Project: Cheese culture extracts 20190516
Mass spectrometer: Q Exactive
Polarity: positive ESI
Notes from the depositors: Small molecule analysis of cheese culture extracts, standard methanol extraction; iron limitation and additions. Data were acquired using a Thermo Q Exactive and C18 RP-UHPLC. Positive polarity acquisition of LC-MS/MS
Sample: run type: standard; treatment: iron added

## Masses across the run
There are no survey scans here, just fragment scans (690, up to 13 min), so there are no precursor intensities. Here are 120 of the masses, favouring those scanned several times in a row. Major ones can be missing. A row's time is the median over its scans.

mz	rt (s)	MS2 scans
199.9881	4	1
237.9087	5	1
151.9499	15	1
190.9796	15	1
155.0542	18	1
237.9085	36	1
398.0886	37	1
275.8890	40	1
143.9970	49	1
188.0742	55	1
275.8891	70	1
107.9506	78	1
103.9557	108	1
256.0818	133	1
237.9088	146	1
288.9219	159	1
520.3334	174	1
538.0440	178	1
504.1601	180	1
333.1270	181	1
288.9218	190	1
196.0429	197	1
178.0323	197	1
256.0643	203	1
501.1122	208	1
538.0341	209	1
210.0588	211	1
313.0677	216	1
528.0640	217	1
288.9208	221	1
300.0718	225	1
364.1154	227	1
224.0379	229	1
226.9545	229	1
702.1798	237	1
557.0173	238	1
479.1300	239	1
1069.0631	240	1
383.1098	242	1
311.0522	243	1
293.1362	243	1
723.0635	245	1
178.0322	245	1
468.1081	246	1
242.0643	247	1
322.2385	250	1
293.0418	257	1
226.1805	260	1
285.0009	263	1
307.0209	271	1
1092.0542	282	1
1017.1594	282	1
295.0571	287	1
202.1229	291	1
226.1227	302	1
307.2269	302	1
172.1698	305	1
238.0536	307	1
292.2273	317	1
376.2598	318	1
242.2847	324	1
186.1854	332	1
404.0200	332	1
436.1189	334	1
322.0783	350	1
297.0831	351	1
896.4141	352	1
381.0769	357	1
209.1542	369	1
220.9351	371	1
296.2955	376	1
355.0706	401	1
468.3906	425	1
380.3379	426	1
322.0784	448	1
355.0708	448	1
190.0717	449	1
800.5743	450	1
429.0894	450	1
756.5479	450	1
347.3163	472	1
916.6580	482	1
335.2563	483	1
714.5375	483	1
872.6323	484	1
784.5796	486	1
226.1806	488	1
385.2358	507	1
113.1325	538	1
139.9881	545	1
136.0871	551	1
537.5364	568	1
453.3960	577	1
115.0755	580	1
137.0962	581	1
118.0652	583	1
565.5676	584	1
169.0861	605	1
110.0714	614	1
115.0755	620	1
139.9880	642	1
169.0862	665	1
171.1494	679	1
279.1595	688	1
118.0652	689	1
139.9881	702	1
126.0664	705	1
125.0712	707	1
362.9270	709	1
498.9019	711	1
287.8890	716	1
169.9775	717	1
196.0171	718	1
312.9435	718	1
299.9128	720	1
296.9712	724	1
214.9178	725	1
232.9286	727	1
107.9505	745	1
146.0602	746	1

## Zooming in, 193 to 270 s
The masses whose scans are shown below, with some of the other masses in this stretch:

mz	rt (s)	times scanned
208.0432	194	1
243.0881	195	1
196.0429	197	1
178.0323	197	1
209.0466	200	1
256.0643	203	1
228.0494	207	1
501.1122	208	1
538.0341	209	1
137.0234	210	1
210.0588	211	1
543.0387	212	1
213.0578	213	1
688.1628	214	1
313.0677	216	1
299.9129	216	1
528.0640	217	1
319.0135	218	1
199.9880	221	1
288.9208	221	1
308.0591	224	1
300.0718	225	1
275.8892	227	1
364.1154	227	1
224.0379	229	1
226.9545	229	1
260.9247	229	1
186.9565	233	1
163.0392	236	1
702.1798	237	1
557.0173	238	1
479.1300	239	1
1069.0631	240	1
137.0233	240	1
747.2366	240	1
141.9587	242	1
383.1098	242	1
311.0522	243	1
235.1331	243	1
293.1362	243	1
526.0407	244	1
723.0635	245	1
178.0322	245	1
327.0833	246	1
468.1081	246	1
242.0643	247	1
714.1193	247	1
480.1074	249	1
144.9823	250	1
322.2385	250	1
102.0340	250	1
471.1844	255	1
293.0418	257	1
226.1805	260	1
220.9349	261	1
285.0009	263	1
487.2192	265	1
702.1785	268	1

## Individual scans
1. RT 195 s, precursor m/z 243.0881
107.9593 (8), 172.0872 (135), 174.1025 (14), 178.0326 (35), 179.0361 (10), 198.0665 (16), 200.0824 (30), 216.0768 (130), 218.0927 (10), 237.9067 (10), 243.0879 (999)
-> Best structure, with high confidence: lumichrome, Cc1cc2nc3[nH]c(=O)[nH]c(=O)c3nc2cc1C (C12H10N4O2, [M+H]+). Confidence 0.93. Class: Pteridines and derivatives.
Peak formulas, by exact mass:
- 172.0872 C10H10N3+ (loss of C2HNO2)
- 198.0665 C11H8N3O+ (loss of CH3NO)
- 200.0824 C11H10N3O+ (loss of HNCO)
- 216.0768 C11H10N3O2+ (loss of HCN)
- 243.0879 C12H11N4O2+ precursor
Structure candidates for C12H10N4O2 [M+H]+, most likely first:
- lumichrome, Cc1cc2nc3[nH]c(=O)[nH]c(=O)c3nc2cc1C, p=0.93
- something else, p=0.07

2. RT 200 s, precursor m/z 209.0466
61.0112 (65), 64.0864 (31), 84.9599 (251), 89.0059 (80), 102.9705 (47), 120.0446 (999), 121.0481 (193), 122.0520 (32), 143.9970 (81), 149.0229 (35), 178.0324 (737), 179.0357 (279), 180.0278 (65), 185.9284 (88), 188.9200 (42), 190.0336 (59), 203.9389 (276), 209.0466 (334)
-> Ion C10H10NO2S+, likely [M+H]+ of C10H9NO2S; structure open. What was isolated is the M+1 isotope of that ion. Confidence 0.80.

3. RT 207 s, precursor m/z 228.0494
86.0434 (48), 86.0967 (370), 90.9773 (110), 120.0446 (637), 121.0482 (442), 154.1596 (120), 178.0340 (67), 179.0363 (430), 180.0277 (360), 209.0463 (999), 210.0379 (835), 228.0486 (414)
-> Neutral losses: H2O to 210.0379. No formula scored well. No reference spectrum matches.

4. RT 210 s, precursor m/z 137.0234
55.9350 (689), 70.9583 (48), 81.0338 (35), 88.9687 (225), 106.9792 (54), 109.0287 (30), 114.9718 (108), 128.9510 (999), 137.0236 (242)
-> Likely inorganic or metal-containing ion. Possibly formed in the source. Confidence 0.80.

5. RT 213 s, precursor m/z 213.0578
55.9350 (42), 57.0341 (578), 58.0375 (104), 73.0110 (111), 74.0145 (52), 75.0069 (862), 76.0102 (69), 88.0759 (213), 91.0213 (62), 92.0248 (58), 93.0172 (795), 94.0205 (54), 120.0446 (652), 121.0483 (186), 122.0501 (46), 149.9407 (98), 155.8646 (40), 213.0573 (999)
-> No formula scored well. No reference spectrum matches.

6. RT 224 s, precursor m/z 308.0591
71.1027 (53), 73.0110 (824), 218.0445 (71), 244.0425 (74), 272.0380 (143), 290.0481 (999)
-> Tentative composition C14H14NO5S+. Confidence 0.72.
Peak formulas, by exact mass:
- 73.0110 C3H5S+
- 218.0445 C11H8NO4+ (loss of C3H6OS)
- 244.0425 C13H10NO2S+ (loss of CH2O2 + H2O)
- 272.0380 C14H10NO3S+ (loss of 2 H2O)
- 290.0481 C14H12NO4S+ (loss of H2O)

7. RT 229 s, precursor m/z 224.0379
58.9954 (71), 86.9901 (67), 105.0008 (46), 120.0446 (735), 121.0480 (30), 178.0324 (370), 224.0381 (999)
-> [M+H]+ of Dihydroaeruginoic acid (C10H9NO3S); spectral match. O=C(O)C1CSC(c2ccccc2O)=N1.
Peak formulas, by exact mass:
- 58.9954 C2H3S+ (loss of C8H7NO3)
- 86.9901 C3H3OS+ (loss of C7H7NO2)
- 105.0008 C3H5O2S+ (loss of C7H5NO)
- 120.0446 C7H6NO+ (loss of C3H4O2S)
- 178.0324 C9H8NOS+ (loss of CH2O2)
- 224.0381 C10H10NO3S+ precursor

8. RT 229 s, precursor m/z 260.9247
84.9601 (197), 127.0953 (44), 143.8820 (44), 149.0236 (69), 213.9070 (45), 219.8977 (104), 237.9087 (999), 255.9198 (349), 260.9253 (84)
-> Likely inorganic or metal-containing ion. Confidence 0.80.

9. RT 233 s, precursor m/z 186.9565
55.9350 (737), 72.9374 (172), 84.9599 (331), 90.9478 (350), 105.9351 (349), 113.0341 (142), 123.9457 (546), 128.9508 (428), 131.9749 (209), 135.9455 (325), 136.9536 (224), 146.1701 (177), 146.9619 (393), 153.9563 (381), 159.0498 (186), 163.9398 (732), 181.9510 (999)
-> Likely inorganic or metal-containing ion. Confidence 0.80.

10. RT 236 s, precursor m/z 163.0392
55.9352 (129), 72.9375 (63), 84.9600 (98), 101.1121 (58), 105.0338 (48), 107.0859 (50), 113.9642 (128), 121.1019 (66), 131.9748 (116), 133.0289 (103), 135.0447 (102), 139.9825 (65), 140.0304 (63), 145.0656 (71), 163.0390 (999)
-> Ion C9H7O3+, likely [M+H]+ of C9H6O3; structure open.

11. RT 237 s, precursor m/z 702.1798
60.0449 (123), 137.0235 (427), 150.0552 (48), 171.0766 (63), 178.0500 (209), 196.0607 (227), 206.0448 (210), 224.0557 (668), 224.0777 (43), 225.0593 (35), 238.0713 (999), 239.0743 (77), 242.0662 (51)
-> Composition C31H32N3O16+; not identified further. Confidence 0.97. Class: Benzene and substituted derivatives.
Peak formulas, by exact mass:
- 60.0449 C2H6NO+
- 137.0235 C7H5O3+
- 150.0552 C8H8NO2+
- 171.0766 C7H11N2O3+
- 178.0500 C9H8NO3+
- 196.0607 C9H10NO4+
- 206.0448 C10H8NO4+
- 224.0557 C10H10NO5+
- 224.0777 C7H14NO7+
- 238.0713 C11H12NO5+
- 242.0662 C10H12NO6+

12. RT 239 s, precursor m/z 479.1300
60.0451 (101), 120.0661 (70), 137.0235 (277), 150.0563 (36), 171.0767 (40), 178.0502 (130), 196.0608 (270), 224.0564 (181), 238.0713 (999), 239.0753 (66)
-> Composition C21H23N2O11+; not identified further. Confidence 1.00. Class: Peptidomimetics.
Peak formulas, by exact mass:
- 60.0451 C2H6NO+
- 120.0661 C4H10NO3+
- 137.0235 C7H5O3+
- 171.0767 C7H11N2O3+
- 178.0502 C9H8NO3+
- 196.0608 C9H10NO4+
- 224.0564 C10H10NO5+
- 238.0713 C11H12NO5+

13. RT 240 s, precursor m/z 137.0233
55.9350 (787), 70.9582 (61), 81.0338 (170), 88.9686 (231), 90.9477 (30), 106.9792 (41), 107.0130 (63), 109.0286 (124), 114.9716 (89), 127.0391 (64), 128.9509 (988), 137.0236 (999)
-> Likely inorganic or metal-containing ion. Possibly formed in the source. Confidence 0.80.

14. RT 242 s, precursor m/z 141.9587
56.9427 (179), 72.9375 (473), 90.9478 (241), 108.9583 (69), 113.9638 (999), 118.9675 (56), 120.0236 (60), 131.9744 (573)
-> Likely inorganic or metal-containing ion. Confidence 0.80.

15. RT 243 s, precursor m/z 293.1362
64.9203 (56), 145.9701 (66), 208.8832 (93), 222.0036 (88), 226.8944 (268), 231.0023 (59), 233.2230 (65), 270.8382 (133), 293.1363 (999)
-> Tentative composition C14H22NaO5+. This ion alone may not settle the call.

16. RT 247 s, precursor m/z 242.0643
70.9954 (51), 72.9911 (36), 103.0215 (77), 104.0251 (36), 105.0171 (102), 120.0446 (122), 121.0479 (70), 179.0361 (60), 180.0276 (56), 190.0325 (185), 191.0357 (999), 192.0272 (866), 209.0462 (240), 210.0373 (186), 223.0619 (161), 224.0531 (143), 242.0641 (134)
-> Neutral losses: H2O to 224.0531, CH4O to 210.0373. No formula scored well. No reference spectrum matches.

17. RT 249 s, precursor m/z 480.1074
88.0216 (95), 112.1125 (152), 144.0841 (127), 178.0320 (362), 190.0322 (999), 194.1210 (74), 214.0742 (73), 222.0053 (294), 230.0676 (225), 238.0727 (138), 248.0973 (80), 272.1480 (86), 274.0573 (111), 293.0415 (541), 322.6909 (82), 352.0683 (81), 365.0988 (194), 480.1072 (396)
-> Ion C21H26N3O4S3+, likely [M+H]+ of C21H25N3O4S3; structure open. Confidence 0.92. Class: Carboxylic acids and derivatives.
Peak formulas, by exact mass:
- 88.0216 C3H6NS+
- 112.1125 C7H14N+
- 144.0841 C7H14NS+
- 178.0320 C9H8NOS+
- 190.0322 C10H8NOS+
- 222.0053 C10H8NOS2+
- 230.0676 C10H16NOS2+
- 238.0727 C12H16NS2+
- 272.1480 C17H22NS+
- 274.0573 C11H16NO3S2+
- 293.0415 C13H13N2O2S2+ (loss of C8H13NO2S)
- 352.0683 C16H18NO4S2+ (loss of C5H8N2S)
- 365.0988 C17H21N2O3S2+ (loss of C4H5NOS)
- 480.1072 C21H26N3O4S3+ precursor

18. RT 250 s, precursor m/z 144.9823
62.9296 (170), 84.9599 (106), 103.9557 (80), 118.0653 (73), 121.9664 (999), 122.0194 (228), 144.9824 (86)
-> Likely inorganic or metal-containing ion. Confidence 0.80.

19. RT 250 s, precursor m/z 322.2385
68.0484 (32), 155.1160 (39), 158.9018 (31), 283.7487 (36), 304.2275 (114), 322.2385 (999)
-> Composition C19H32NO3+; not identified further.

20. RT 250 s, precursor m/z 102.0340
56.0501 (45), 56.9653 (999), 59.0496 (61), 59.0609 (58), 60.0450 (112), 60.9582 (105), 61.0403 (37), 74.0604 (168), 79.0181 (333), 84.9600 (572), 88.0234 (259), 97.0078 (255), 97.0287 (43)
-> Tentative composition C7H4N+. This ion alone may not settle the call. Some main peaks are unassigned, so the spectrum may be mixed.

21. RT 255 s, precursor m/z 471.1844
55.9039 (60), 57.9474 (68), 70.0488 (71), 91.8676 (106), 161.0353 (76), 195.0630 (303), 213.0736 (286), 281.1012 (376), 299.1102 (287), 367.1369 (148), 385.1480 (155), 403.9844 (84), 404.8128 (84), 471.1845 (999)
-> Likely CC(O)CC(=O)OC(C)CC(=O)OC(C)CC(=O)OC(C)CC(=O)OC(C)CC(=O)O (C20H32O11, [M+Na]+). Confidence 0.76. Class: Carboxylic acids and derivatives.
Peak formulas, by exact mass:
- 195.0630 C8H12NaO4+
- 213.0736 C8H14NaO5+
- 281.1012 C14H17O6+
- 299.1102 C12H20NaO7+ (loss of C8H12O4)
- 367.1369 C16H24NaO8+ (loss of C4H8O3)
- 385.1480 C16H26NaO9+ (loss of C4H6O2)
- 471.1845 C20H32NaO11+ precursor
Structure candidates for C20H32O11 [M+Na]+, most likely first:
- CC(O)CC(=O)OC(C)CC(=O)OC(C)CC(=O)OC(C)CC(=O)OC(C)CC(=O)O, p=0.76
- something else, p=0.24

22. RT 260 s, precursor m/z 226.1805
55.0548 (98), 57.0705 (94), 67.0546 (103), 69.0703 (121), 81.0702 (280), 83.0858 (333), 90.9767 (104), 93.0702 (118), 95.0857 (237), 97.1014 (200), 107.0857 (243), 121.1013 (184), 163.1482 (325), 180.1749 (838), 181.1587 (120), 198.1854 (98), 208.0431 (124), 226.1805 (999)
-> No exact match. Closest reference: FA 13:1;O2 ([M+H-H2O]+ 227.1642), shifted by -0.9840 (+HN -O). (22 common, 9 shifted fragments) Ion formula C13H24NO2+. Most simply O replaced by NH (such as acid to amide), position undetermined. The scaffold is a hypothesis.
Peak formulas, by exact mass:
- 55.0548 C4H7+ (loss of C9H17NO2)
- 57.0705 C4H9+ (loss of C9H15NO2)
- 67.0546 C5H7+ (loss of C8H17NO2)
- 69.0703 C5H9+ (loss of C8H15NO2)
- 81.0702 C6H9+ (loss of C7H15NO2)
- 83.0858 C6H11+ (loss of C7H13NO2)
- 93.0702 C7H9+ (loss of C6H15NO2)
- 95.0857 C7H11+ (loss of C6H13NO2)
- 97.1014 C7H13+ (loss of C6H11NO2)
- 107.0857 C8H11+ (loss of C5H13NO2)
- 121.1013 C9H13+ (loss of C4H11NO2)
- 163.1482 C12H19+ (loss of CH5NO2)
- 180.1749 C12H22N+ (loss of CH2O2)
- 181.1587 C12H21O+ (loss of CH3NO)
- 226.1805 C13H24NO2+ precursor

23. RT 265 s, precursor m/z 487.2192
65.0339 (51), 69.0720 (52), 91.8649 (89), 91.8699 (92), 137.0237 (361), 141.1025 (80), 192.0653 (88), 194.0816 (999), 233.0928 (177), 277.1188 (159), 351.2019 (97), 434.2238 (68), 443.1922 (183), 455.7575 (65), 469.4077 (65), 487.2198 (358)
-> Ion C24H31N4O7+, likely [M+H]+ of C24H30N4O7; structure open. Confidence 0.94. Class: Benzene and substituted derivatives.
Peak formulas, by exact mass:
- 137.0237 C7H5O3+
- 141.1025 C7H13N2O+
- 192.0653 C10H10NO3+
- 194.0816 C10H12NO3+
- 233.0928 C12H13N2O3+
- 277.1188 C14H17N2O4+
- 351.2019 C17H27N4O4+ (loss of C7H4O3)
- 443.1922 C22H27N4O6+ (loss of C2H4O)
- 487.2198 C24H31N4O7+ precursor
Structure candidates, most likely first:
- CC1OC(c2cccc(O)c2O)=NC1C(=O)NCCCNCCCNC(=O)c1cccc(O)c1O as [M+H]+ (in silico), p=0.19
- CC(O)C(NC(=O)c1cccc(O)c1O)C(=O)NCCCNCCCNC(=O)c1cccc(O)c1O as [M+H-H2O]+, p=0.06
- something else, p=0.75

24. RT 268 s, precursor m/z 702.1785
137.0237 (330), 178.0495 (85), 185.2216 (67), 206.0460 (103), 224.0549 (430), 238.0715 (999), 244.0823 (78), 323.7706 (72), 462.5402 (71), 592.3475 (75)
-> Ion C31H32N3O16+, likely [M+H]+ of C31H31N3O16; structure open. Confidence 0.93.
Peak formulas, by exact mass:
- 137.0237 C7H5O3+
- 178.0495 C9H8NO3+
- 206.0460 C10H8NO4+
- 224.0549 C10H10NO5+
- 238.0715 C11H12NO5+
- 244.0823 C10H14NO6+
Structure candidates for C31H31N3O16 [M+H]+, most likely first:
- COC(=O)C(COC(=O)C(COC(=O)C(CO)NC(=O)c1cccc(O)c1O)NC(=O)c1cccc(O)c1O)NC(=O)c1cccc(O)c1O (in silico), p=0.22
- something else, p=0.78

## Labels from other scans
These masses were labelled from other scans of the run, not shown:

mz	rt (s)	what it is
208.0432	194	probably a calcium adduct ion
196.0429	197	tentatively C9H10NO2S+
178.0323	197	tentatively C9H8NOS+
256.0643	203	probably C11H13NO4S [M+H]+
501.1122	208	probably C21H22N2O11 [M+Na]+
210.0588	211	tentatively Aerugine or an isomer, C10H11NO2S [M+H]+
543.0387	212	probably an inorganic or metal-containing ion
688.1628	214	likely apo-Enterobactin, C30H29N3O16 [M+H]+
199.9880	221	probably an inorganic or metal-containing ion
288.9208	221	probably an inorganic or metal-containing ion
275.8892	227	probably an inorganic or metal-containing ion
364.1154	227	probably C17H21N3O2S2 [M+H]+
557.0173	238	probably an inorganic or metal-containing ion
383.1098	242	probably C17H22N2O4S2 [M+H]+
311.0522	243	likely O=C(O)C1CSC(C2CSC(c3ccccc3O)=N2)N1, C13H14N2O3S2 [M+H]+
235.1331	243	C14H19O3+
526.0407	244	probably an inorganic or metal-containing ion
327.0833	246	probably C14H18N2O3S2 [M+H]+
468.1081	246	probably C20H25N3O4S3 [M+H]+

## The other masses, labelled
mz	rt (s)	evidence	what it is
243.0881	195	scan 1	lumichrome, C12H10N4O2 [M+H]+
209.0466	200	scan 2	perhaps an isotope peak of C10H10NO2S+
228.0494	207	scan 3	unassigned
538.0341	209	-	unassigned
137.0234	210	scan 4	probably an inorganic or metal-containing ion
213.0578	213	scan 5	unassigned
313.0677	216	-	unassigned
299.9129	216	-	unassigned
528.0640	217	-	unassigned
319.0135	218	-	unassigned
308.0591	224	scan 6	tentatively C14H14NO5S+
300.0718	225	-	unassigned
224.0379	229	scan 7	putatively Dihydroaeruginoic acid, C10H9NO3S [M+H]+
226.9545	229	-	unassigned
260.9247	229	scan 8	probably an inorganic or metal-containing ion
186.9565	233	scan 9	probably an inorganic or metal-containing ion
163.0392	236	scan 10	probably C9H6O3 [M+H]+
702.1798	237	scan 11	C31H32N3O16+
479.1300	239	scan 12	C21H23N2O11+
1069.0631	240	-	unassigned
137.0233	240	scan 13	probably an inorganic or metal-containing ion
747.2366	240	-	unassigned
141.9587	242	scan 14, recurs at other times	probably an inorganic or metal-containing ion (perhaps background, or a peak's tail)
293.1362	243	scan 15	tentatively C14H22NaO5+
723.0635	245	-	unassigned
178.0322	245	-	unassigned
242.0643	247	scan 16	unassigned
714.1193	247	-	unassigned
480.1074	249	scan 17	probably C21H25N3O4S3 [M+H]+
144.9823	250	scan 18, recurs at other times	probably an inorganic or metal-containing ion (perhaps background, or a peak's tail)
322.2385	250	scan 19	probably C19H32NO3+
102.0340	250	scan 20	tentatively C7H4N+ (the spectrum may be mixed)
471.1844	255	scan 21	likely CC(O)CC(=O)OC(C)CC(=O)OC(C)CC(=O)OC(C)CC(=O)OC(C)CC(=O)O, C20H32O11 [M+Na]+
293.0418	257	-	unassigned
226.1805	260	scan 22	C13H24NO2+
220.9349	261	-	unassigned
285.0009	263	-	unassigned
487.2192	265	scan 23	probably C24H30N4O7 [M+H]+
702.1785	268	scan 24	probably C31H31N3O16 [M+H]+